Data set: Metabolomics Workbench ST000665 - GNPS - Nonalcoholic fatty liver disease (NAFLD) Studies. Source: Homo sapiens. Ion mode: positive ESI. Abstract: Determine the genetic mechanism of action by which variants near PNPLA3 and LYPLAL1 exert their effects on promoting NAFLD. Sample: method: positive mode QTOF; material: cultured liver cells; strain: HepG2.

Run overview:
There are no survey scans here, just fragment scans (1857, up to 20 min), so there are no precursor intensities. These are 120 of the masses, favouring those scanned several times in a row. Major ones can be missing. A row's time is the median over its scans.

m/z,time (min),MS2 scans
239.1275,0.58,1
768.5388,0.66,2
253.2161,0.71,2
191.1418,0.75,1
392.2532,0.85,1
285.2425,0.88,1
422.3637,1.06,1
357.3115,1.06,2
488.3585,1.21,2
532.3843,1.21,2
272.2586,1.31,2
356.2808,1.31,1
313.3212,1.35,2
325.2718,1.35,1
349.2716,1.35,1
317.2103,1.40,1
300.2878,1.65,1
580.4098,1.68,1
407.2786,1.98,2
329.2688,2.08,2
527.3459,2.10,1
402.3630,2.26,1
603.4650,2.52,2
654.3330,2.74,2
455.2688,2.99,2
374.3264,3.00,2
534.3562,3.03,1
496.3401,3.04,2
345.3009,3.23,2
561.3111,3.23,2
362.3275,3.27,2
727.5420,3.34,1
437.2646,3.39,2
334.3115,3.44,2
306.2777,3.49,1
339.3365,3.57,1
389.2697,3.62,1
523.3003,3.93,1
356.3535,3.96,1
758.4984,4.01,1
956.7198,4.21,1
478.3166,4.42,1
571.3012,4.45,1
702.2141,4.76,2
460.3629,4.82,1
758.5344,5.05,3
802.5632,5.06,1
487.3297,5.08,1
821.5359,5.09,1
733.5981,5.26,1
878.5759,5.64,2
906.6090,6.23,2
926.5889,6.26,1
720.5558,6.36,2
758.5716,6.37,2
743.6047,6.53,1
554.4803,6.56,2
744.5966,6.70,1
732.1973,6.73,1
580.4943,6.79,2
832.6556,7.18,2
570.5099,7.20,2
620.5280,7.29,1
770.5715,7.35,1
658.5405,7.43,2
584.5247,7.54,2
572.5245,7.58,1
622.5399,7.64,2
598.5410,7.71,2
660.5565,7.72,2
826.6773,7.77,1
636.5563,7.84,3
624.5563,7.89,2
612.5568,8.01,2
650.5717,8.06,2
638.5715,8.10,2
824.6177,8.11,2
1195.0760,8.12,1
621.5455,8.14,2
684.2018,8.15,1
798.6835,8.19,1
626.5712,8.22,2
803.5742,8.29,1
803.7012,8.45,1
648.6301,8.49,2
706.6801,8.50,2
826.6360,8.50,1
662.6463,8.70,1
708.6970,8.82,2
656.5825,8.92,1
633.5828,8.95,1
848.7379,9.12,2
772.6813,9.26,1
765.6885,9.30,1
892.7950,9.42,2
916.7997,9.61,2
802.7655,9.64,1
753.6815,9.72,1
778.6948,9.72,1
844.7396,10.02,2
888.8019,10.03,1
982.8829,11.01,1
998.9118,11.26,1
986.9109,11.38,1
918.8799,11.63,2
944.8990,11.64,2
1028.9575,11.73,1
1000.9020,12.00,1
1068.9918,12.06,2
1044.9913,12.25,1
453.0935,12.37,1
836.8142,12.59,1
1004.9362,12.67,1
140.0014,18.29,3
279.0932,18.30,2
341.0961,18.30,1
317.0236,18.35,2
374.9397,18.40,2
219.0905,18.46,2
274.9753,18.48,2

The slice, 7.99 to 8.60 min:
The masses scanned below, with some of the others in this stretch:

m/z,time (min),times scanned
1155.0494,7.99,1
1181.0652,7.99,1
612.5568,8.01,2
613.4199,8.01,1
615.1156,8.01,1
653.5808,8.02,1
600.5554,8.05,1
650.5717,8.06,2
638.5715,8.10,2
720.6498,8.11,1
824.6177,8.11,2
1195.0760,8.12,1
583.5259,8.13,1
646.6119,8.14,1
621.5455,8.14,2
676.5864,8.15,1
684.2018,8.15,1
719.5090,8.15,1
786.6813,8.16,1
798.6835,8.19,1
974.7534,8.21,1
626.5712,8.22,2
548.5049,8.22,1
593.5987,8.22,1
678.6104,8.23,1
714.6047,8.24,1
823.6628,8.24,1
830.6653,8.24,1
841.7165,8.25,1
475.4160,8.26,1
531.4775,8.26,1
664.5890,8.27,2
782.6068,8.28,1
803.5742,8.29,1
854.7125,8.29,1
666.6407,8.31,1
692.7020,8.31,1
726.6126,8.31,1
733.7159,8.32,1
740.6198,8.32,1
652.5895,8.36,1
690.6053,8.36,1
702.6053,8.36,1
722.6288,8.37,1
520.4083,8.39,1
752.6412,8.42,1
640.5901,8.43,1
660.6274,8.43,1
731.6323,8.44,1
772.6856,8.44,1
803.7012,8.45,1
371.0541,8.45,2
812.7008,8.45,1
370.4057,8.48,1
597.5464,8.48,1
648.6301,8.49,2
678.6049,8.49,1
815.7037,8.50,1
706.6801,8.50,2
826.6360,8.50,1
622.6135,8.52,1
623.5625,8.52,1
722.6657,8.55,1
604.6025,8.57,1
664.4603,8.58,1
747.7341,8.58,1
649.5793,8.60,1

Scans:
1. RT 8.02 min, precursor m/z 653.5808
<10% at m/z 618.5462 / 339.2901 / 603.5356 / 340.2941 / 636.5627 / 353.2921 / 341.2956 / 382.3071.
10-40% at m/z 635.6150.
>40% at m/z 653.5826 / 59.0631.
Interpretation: Tentative composition C39H77N2O5+. This ion alone may not settle the call.

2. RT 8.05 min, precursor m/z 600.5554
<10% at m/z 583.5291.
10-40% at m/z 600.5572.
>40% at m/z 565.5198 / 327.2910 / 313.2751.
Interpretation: Level 3: DG 16:0_17:0 | C36H70O5 | [M+NH4]+. Branching and the place of the chain on the backbone are not determined.
Peak assignments: 600.5572: C36H74NO5+ precursor; 583.5291: C36H71O5+ (loss of NH3); 565.5198: C36H69O4+ (loss of H2O + NH3); 327.2910: C20H39O3+; 313.2751: C19H37O3+

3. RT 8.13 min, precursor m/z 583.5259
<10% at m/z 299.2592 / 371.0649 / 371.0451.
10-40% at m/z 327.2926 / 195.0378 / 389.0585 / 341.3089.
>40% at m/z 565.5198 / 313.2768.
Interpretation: Elutes with scan 2, and together they fit one molecule, C36H70O5, as [M+NH4]+ there and [M+H]+ here. The ion is then C36H71O5+.
Peak assignments: 565.5198: C36H69O4+ (loss of H2O); 327.2926: C20H39O3+; 313.2768: C19H37O3+; 299.2592: C18H35O3+

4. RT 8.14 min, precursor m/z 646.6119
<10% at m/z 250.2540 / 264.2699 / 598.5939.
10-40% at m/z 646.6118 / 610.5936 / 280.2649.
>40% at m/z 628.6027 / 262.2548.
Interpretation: Ion C42H80NO3+, likely [M+H]+ of C42H79NO3; structure open.
Peak assignments: 646.6118: C42H80NO3+ precursor; 628.6027: C42H78NO2+ (loss of H2O); 610.5936: C42H76NO+ (loss of 2 H2O); 598.5939: C41H76NO+ (loss of CH4O2); 280.2649: C18H34NO+; 264.2699: C18H34N+; 262.2548: C18H32N+; 250.2540: C17H32N+

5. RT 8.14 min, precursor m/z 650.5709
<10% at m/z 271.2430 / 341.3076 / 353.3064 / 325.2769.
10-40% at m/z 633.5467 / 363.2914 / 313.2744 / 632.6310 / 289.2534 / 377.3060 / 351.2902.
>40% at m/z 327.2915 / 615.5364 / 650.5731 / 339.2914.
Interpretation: [M+NH4]+ of DG 37:3, C40H72O5 (rule-based lipid annotation). Only the total of carbons and double bonds is known.
Peak assignments: 650.5731: C40H76NO5+ precursor; 633.5467: C40H73O5+ (loss of NH3); 615.5364: C40H71O4+ (loss of H2O + NH3); 377.3060: C24H41O3+; 363.2914: C23H39O3+; 353.3064: C22H41O3+; 351.2902: C22H39O3+; 341.3076: C21H41O3+; 339.2914: C21H39O3+; 327.2915: C20H39O3+; 313.2744: C19H37O3+; 289.2534: C20H33O+; 271.2430: C20H31+

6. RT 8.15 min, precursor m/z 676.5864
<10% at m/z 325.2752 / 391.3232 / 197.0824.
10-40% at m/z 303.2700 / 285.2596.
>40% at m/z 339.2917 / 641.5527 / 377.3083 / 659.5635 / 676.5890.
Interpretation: [M+NH4]+ of DG 18:1_21:3, C42H74O5 (rule-based lipid annotation). Double-bond positions are not determined.
Peak assignments: 676.5890: C42H78NO5+ precursor; 659.5635: C42H75O5+ (loss of NH3); 641.5527: C42H73O4+ (loss of H2O + NH3); 391.3232: C25H43O3+; 377.3083: C24H41O3+; 339.2917: C21H39O3+; 325.2752: C20H37O3+; 303.2700: C21H35O+; 285.2596: C21H33+; 197.0824: C10H13O4+

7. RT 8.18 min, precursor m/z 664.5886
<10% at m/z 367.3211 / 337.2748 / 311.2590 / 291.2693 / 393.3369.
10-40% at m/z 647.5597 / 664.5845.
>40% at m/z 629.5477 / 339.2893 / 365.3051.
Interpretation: The fragments point to diacylglycerol: DG 18:1_20:2, C41H74O5, [M+NH4]+. Double-bond positions are not determined.
Peak assignments: 664.5845: C41H78NO5+ precursor; 647.5597: C41H75O5+ (loss of NH3); 629.5477: C41H73O4+ (loss of H2O + NH3); 393.3369: C25H45O3+; 367.3211: C23H43O3+; 365.3051: C23H41O3+; 339.2893: C21H39O3+; 337.2748: C21H37O3+; 311.2590: C19H35O3+; 291.2693: C20H35O+

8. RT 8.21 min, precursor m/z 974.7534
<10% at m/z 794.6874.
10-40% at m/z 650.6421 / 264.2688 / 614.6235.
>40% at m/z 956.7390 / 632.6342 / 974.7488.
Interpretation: Ion C54H104NO13+, likely [M+H]+ of C54H103NO13; structure open. Likely class: Sphingolipids.
Peak assignments: 974.7488: C54H104NO13+ precursor; 956.7390: C54H102NO12+ (loss of H2O); 794.6874: C48H92NO7+; 650.6421: C42H84NO3+; 632.6342: C42H82NO2+; 614.6235: C42H80NO+; 264.2688: C18H34N+

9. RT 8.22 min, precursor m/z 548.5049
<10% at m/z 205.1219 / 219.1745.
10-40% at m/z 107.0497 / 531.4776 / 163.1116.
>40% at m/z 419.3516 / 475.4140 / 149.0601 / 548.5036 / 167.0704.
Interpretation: Composition C35H66NO3+; not identified further. Likely class: Fatty Acyls.
Peak assignments: 548.5036: C35H66NO3+ precursor; 531.4776: C35H63O3+ (loss of NH3); 475.4140: C31H55O3+ (loss of C4H11N); 419.3516: C27H47O3+; 219.1745: C15H23O+; 205.1219: C13H17O2+; 167.0704: C9H11O3+; 163.1116: C11H15O+; 149.0601: C9H9O2+; 107.0497: C7H7O+

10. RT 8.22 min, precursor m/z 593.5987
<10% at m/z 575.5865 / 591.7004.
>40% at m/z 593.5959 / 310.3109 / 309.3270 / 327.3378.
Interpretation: Composition C38H77N2O2+; not identified further. Likely class: Fatty Acyls.
Peak assignments: 593.5959: C38H77N2O2+ precursor; 575.5865: C38H75N2O+ (loss of H2O); 327.3378: C20H43N2O+; 310.3109: C20H40NO+; 309.3270: C20H41N2+

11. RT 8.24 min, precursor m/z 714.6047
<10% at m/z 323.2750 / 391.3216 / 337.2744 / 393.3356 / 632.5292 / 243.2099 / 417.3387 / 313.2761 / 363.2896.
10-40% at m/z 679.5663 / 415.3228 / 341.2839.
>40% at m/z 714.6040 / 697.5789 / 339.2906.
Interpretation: The fragments point to diacylglycerol: DG 18:1_24:5, C45H76O5, [M+NH4]+. Double-bond positions are not determined.
Peak assignments: 714.6040: C45H80NO5+ precursor; 697.5789: C45H77O5+ (loss of NH3); 679.5663: C45H75O4+ (loss of H2O + NH3); 632.5292: C39H70NO5+ (loss of C6H10); 417.3387: C27H45O3+; 415.3228: C27H43O3+; 393.3356: C25H45O3+; 391.3216: C25H43O3+; 363.2896: C23H39O3+; 341.2839: C24H37O+; 339.2906: C21H39O3+; 337.2744: C21H37O3+; 323.2750: C24H35+; 313.2761: C19H37O3+; 243.2099: C18H27+

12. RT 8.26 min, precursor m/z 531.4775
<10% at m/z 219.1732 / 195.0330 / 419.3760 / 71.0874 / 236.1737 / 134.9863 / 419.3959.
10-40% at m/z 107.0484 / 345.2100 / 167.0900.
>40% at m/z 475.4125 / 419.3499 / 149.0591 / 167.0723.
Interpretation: Likely Irganox 1076, CCCCCCCCCCCCCCCCCCOC(=O)CCc1cc(C(C)(C)C)c(O)c(C(C)(C)C)c1 or a close isomer (C35H62O3, [M+H]+). Likely class: Fatty Acyls.
Peak assignments: 475.4125: C31H55O3+ (loss of C4H8); 419.3499: C27H47O3+; 219.1732: C15H23O+; 149.0591: C9H9O2+; 107.0484: C7H7O+

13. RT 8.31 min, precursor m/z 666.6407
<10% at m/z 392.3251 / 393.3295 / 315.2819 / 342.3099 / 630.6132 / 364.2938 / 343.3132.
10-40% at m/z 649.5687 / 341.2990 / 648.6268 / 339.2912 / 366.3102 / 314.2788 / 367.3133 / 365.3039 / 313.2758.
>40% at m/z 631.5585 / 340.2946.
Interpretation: Tentative composition C42H84NO4+. The call may need more than this one scan.

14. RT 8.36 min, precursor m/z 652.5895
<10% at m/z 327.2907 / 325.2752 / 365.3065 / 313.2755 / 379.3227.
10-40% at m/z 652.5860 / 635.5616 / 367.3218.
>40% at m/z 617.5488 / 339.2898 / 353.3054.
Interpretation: Level 3: DG 18:1_19:1 | C40H74O5 | [M+NH4]+. Chain lengths come from the fragments; sn-positions and double-bond positions are open.
Peak assignments: 652.5860: C40H78NO5+ precursor; 635.5616: C40H75O5+ (loss of NH3); 617.5488: C40H73O4+ (loss of H2O + NH3); 379.3227: C24H43O3+; 367.3218: C23H43O3+; 365.3065: C23H41O3+; 353.3054: C22H41O3+; 339.2898: C21H39O3+; 327.2907: C20H39O3+; 325.2752: C20H37O3+; 313.2755: C19H37O3+

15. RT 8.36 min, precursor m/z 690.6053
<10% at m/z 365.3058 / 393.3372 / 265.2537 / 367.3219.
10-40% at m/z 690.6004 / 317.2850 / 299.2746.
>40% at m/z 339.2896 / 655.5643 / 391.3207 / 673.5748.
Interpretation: Level 3: DG 18:1_22:3 | C43H76O5 | [M+NH4]+. Chain lengths come from the fragments; sn-positions and double-bond positions are open.
Peak assignments: 690.6004: C43H80NO5+ precursor; 673.5748: C43H77O5+ (loss of NH3); 655.5643: C43H75O4+ (loss of H2O + NH3); 393.3372: C25H45O3+; 391.3207: C25H43O3+; 367.3219: C23H43O3+; 365.3058: C23H41O3+; 339.2896: C21H39O3+; 317.2850: C22H37O+; 299.2746: C22H35+; 265.2537: C18H33O+

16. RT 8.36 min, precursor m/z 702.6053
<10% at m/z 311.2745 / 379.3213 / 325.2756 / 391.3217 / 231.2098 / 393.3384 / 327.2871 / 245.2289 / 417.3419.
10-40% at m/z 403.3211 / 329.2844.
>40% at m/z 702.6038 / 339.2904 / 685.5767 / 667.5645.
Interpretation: Level 3: DG 18:1_23:4 | C44H76O5 | [M+NH4]+.
Peak assignments: 702.6038: C44H80NO5+ precursor; 685.5767: C44H77O5+ (loss of NH3); 667.5645: C44H75O4+ (loss of H2O + NH3); 403.3211: C26H43O3+; 393.3384: C25H45O3+; 391.3217: C25H43O3+; 379.3213: C24H43O3+; 339.2904: C21H39O3+; 329.2844: C23H37O+; 325.2756: C20H37O3+; 311.2745: C23H35+; 245.2289: C18H29+; 231.2098: C17H27+

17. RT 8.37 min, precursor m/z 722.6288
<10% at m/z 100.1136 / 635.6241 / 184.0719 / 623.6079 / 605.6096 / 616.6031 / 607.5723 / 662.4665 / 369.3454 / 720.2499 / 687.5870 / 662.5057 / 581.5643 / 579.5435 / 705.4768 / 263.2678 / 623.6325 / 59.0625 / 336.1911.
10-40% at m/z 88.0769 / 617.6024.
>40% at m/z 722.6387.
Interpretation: By mass alone: 100.1136 C6H14N+, 88.0769 C4H10NO+.

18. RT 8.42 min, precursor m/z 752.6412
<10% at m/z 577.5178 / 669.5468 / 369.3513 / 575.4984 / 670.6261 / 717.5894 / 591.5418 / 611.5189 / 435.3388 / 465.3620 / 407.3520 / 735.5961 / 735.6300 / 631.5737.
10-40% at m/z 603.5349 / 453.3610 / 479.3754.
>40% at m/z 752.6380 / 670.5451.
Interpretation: Tentative composition C45H86NO7+.
Peak assignments: 752.6380: C45H86NO7+ precursor; 603.5349: C39H71O4+; 577.5178: C37H69O4+; 479.3754: C29H51O5+; 465.3620: C28H49O5+; 453.3610: C27H49O5+; 407.3520: C26H47O3+; 369.3513: C27H45+

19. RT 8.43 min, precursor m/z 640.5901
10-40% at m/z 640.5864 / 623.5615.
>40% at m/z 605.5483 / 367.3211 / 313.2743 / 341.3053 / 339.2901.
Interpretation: diacylglycerol; DG 36:1; C39H74O5; [M+NH4]+.
Peak assignments: 640.5864: C39H78NO5+ precursor; 623.5615: C39H75O5+ (loss of NH3); 605.5483: C39H73O4+ (loss of H2O + NH3); 367.3211: C23H43O3+; 341.3053: C21H41O3+; 339.2901: C21H39O3+; 313.2743: C19H37O3+

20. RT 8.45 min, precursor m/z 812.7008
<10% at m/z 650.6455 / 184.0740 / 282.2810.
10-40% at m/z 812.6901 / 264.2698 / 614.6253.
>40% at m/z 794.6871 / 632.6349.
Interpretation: Ion C48H94NO8+, likely [M+H]+ of C48H93NO8; structure open.
Peak assignments: 812.6901: C48H94NO8+ precursor; 794.6871: C48H92NO7+ (loss of H2O); 650.6455: C42H84NO3+; 632.6349: C42H82NO2+; 614.6253: C42H80NO+; 282.2810: C18H36NO+; 264.2698: C18H34N+

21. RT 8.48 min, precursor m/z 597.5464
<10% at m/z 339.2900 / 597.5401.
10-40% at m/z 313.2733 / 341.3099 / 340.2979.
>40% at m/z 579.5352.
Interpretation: Ion C37H73O5+, likely [M+H]+ of C37H72O5; structure open.
Peak assignments: 597.5401: C37H73O5+ precursor; 579.5352: C37H71O4+ (loss of H2O); 339.2900: C21H39O3+; 313.2733: C19H37O3+

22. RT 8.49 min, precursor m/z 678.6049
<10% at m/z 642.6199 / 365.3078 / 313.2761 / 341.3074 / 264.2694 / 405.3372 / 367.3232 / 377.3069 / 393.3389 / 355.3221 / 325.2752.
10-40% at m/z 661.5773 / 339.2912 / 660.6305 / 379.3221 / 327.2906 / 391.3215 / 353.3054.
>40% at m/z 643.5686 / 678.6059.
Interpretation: diacylglycerol; DG 39:3; C42H76O5; [M+NH4]+. Sum composition; the individual chains are not resolved.
Peak assignments: 678.6059: C42H80NO5+ precursor; 661.5773: C42H77O5+ (loss of NH3); 643.5686: C42H75O4+ (loss of H2O + NH3); 405.3372: C26H45O3+; 393.3389: C25H45O3+; 391.3215: C25H43O3+; 379.3221: C24H43O3+; 377.3069: C24H41O3+; 367.3232: C23H43O3+; 365.3078: C23H41O3+; 355.3221: C22H43O3+; 353.3054: C22H41O3+; 341.3074: C21H41O3+; 339.2912: C21H39O3+; 327.2906: C20H39O3+; 325.2752: C20H37O3+; 313.2761: C19H37O3+; 264.2694: C18H34N+

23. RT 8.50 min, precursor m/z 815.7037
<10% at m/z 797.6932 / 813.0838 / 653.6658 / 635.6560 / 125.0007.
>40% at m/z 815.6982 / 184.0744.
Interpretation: sphingomyelin; SM 42:1;O2; C47H95N2O6P; [M+H]+.
Peak assignments: 815.6982: C47H96N2O6P+ precursor; 797.6932: C47H94N2O5P+ (loss of H2O); 653.6658: C46H85O+; 635.6560: C46H83+; 184.0744: C5H15NO4P+; 125.0007: C2H6O4P+

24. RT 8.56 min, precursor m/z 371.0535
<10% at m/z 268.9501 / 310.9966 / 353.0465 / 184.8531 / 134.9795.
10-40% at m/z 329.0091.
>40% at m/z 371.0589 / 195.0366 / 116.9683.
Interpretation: Likely metal adduct ion.

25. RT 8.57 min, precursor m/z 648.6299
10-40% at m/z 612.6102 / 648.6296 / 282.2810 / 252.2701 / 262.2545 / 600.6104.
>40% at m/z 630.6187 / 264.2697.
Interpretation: ceramide; Cer 18:1;O2/24:1; C42H81NO3; [M+H]+.
Peak assignments: 648.6296: C42H82NO3+ precursor; 630.6187: C42H80NO2+ (loss of H2O); 612.6102: C42H78NO+ (loss of 2 H2O); 600.6104: C41H78NO+ (loss of CH4O2); 282.2810: C18H36NO+; 264.2697: C18H34N+; 262.2545: C18H32N+; 252.2701: C17H34N+

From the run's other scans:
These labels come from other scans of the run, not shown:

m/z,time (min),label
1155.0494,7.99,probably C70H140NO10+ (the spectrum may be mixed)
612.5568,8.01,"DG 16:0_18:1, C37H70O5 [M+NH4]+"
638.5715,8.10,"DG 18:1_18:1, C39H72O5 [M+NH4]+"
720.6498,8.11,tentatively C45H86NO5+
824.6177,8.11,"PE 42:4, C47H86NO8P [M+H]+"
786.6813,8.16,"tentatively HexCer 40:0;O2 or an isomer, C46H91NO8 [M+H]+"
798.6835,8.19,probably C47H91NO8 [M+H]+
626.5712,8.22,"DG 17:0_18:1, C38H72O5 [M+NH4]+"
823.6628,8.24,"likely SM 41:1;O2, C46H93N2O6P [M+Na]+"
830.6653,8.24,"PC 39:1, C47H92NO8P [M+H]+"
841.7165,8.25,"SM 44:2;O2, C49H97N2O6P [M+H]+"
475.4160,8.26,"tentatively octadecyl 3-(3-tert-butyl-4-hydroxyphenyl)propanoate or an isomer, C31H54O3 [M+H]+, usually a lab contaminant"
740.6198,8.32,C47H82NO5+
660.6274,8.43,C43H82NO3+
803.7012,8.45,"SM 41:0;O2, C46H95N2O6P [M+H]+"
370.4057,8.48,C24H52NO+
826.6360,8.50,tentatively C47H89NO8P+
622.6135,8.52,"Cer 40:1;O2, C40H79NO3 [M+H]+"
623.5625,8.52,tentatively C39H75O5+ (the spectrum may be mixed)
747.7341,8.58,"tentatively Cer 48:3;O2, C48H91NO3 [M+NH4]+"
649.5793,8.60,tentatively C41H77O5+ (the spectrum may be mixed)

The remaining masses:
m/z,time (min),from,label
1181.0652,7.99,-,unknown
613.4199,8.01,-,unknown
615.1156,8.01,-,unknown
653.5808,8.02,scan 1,tentatively C39H77N2O5+
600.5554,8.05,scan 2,"DG 16:0_17:0, C36H70O5 [M+NH4]+"
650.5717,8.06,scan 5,"DG 37:3, C40H72O5 [M+NH4]+"
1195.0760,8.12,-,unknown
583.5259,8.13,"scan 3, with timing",probably [M+H]+ of the molecule that gives 600.5554 (DG 16:0_17:0)
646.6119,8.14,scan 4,probably C42H79NO3 [M+H]+
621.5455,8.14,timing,probably [M+H]+ of the molecule that gives 638.5715 (DG 18:1_18:1)
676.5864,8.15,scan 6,"DG 18:1_21:3, C42H74O5 [M+NH4]+"
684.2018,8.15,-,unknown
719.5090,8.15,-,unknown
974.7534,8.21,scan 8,probably C54H103NO13 [M+H]+
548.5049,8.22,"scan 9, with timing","probably [M+NH4]+ of the molecule that gives 531.4775 (likely Irganox 1076 or an isomer), usually a lab contaminant"
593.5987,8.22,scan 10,C38H77N2O2+
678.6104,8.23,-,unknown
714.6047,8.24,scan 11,"DG 18:1_24:5, C45H76O5 [M+NH4]+"
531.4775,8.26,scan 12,"likely Irganox 1076 or an isomer, C35H62O3 [M+H]+, usually a lab contaminant"
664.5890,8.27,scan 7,"DG 18:1_20:2, C41H74O5 [M+NH4]+"
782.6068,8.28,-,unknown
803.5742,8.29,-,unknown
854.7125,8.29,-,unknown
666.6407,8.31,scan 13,tentatively C42H84NO4+
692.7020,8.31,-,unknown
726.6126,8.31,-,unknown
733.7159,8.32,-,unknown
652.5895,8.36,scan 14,"DG 18:1_19:1, C40H74O5 [M+NH4]+"
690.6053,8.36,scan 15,"DG 18:1_22:3, C43H76O5 [M+NH4]+"
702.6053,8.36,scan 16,"DG 18:1_23:4, C44H76O5 [M+NH4]+"
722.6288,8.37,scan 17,unknown
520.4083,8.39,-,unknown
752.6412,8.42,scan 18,tentatively C45H86NO7+
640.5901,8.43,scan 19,"DG 36:1, C39H74O5 [M+NH4]+"
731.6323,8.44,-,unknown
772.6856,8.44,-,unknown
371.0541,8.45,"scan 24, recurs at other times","probably a metal adduct ion (perhaps background, or a peak's tail)"
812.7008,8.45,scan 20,probably C48H93NO8 [M+H]+
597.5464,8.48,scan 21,probably C37H72O5 [M+H]+
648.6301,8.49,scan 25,"Cer 18:1;O2/24:1, C42H81NO3 [M+H]+"
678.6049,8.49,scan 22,"DG 39:3, C42H76O5 [M+NH4]+"
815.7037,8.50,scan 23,"SM 42:1;O2, C47H95N2O6P [M+H]+"
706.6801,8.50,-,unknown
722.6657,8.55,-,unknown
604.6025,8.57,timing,probably [M+H-H2O]+ of the molecule that gives 622.6135 (Cer 40:1;O2)
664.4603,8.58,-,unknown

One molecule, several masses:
- At 8.05 min, 2 masses probably come from one molecule, DG 16:0_17:0 (C36H70O5): 600.5554 [M+NH4]+ and 583.5259 [M+H]+.
- At 8.10 min, 2 masses probably come from one molecule, DG 18:1_18:1 (C39H72O5): 638.5715 [M+NH4]+ and 621.5455 [M+H]+.
- At 8.26 min, 2 masses probably come from one molecule, likely Irganox 1076 or an isomer (C35H62O3), usually a lab contaminant: 531.4775 [M+H]+ and 548.5049 [M+NH4]+.
- At 8.52 min, 2 masses probably come from one molecule, Cer 40:1;O2 (C40H79NO3): 622.6135 [M+H]+ and 604.6025 [M+H-H2O]+.